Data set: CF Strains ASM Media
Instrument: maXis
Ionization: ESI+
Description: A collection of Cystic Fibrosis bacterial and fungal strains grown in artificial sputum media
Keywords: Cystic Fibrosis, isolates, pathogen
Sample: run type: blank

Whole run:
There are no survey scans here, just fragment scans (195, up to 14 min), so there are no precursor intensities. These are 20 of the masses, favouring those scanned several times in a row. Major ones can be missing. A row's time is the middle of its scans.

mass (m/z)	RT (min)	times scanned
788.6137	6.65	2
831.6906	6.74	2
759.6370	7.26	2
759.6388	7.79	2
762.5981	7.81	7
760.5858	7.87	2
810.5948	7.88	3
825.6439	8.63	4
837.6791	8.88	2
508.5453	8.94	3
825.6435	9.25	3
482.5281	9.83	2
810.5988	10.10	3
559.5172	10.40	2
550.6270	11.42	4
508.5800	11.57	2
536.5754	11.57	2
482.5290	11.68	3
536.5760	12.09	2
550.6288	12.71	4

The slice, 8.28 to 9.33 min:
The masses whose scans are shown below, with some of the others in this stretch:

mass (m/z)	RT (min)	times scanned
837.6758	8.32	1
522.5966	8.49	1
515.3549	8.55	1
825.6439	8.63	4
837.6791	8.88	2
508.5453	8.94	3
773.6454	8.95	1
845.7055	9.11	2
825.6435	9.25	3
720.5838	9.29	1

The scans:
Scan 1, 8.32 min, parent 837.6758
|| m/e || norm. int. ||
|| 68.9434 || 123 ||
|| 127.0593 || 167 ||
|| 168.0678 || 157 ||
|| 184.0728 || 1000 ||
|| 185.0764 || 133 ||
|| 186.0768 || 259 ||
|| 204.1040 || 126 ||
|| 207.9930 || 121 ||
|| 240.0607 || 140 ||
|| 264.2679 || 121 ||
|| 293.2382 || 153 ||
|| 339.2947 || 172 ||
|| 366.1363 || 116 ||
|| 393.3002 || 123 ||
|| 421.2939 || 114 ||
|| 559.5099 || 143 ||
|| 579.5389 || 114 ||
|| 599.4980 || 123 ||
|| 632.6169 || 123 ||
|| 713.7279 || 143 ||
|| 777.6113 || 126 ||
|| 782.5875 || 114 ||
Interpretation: Ion formula probably C47H95N2NaO6P+. This ion alone may not settle the call.
Peak assignments:
240.0607 C5H16NNaO6P+
632.6169 C45H78N+
713.7279 C46H94N2NaO+ (CHO5P lost)
777.6113 C45H87NaO6P+ (C2H8N2 lost)

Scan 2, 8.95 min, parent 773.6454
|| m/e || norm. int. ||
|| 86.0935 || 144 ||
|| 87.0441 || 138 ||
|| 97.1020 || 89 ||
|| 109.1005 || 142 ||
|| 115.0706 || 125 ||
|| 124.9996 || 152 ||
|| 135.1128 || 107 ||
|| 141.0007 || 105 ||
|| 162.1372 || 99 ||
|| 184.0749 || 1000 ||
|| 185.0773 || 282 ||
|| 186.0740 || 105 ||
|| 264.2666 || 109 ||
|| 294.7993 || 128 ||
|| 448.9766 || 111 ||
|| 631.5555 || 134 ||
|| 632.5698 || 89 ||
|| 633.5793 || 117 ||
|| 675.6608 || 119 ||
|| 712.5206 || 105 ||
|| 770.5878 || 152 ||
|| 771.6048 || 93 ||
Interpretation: Small ions: 97.1020 C7H13+, 87.0441 C4H7O2+.

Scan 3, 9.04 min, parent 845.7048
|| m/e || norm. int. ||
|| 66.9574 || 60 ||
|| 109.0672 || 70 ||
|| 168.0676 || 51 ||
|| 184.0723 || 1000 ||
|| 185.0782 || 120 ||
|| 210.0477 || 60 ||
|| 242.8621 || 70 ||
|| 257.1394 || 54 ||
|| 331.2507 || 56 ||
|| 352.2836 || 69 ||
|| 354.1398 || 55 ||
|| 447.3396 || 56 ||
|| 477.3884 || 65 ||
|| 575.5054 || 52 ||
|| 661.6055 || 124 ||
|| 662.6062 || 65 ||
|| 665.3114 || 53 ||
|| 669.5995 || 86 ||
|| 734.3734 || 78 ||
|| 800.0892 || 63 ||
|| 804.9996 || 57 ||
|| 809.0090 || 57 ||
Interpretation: A weak lead: PC O-40:2, C48H94NO7P, [M+NH4]+. A better scan would help confirm this.
Peak assignments:
184.0723 C5H15NO4P+
352.2836 C21H38NO3+
662.6062 C42H80NO4+

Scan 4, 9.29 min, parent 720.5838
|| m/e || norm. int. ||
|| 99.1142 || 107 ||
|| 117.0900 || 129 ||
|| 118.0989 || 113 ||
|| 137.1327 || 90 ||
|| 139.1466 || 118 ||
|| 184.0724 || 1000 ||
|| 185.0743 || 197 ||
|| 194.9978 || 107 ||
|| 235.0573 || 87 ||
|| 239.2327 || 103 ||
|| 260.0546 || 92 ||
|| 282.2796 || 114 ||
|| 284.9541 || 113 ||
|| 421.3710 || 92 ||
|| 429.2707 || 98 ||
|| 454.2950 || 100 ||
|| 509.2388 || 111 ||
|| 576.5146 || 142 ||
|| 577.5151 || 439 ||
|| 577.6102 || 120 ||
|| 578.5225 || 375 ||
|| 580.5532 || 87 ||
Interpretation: A weak lead: PC O-32:0, C40H82NO7P, [M+H]+. A better scan would help confirm this.
Peak assignments:
117.0900 C6H13O2+
137.1327 C10H17+
184.0724 C5H15NO4P+
282.2796 C18H36NO+
454.2950 C21H45NO7P+
576.5146 C33H71NO4P+ (C7H12O3 lost)
578.5225 C33H73NO4P+ (C7H10O3 lost)

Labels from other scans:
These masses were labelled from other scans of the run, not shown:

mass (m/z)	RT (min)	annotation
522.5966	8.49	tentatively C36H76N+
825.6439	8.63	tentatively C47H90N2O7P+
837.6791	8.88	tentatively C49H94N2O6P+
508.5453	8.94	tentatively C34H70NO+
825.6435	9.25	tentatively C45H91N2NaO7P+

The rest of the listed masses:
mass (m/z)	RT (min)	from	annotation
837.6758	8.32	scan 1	tentatively C47H95N2NaO6P+
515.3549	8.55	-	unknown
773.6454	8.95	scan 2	unknown
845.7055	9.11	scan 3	tentatively PC O-40:2, C48H94NO7P [M+NH4]+
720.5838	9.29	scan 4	tentatively PC O-32:0, C40H82NO7P [M+H]+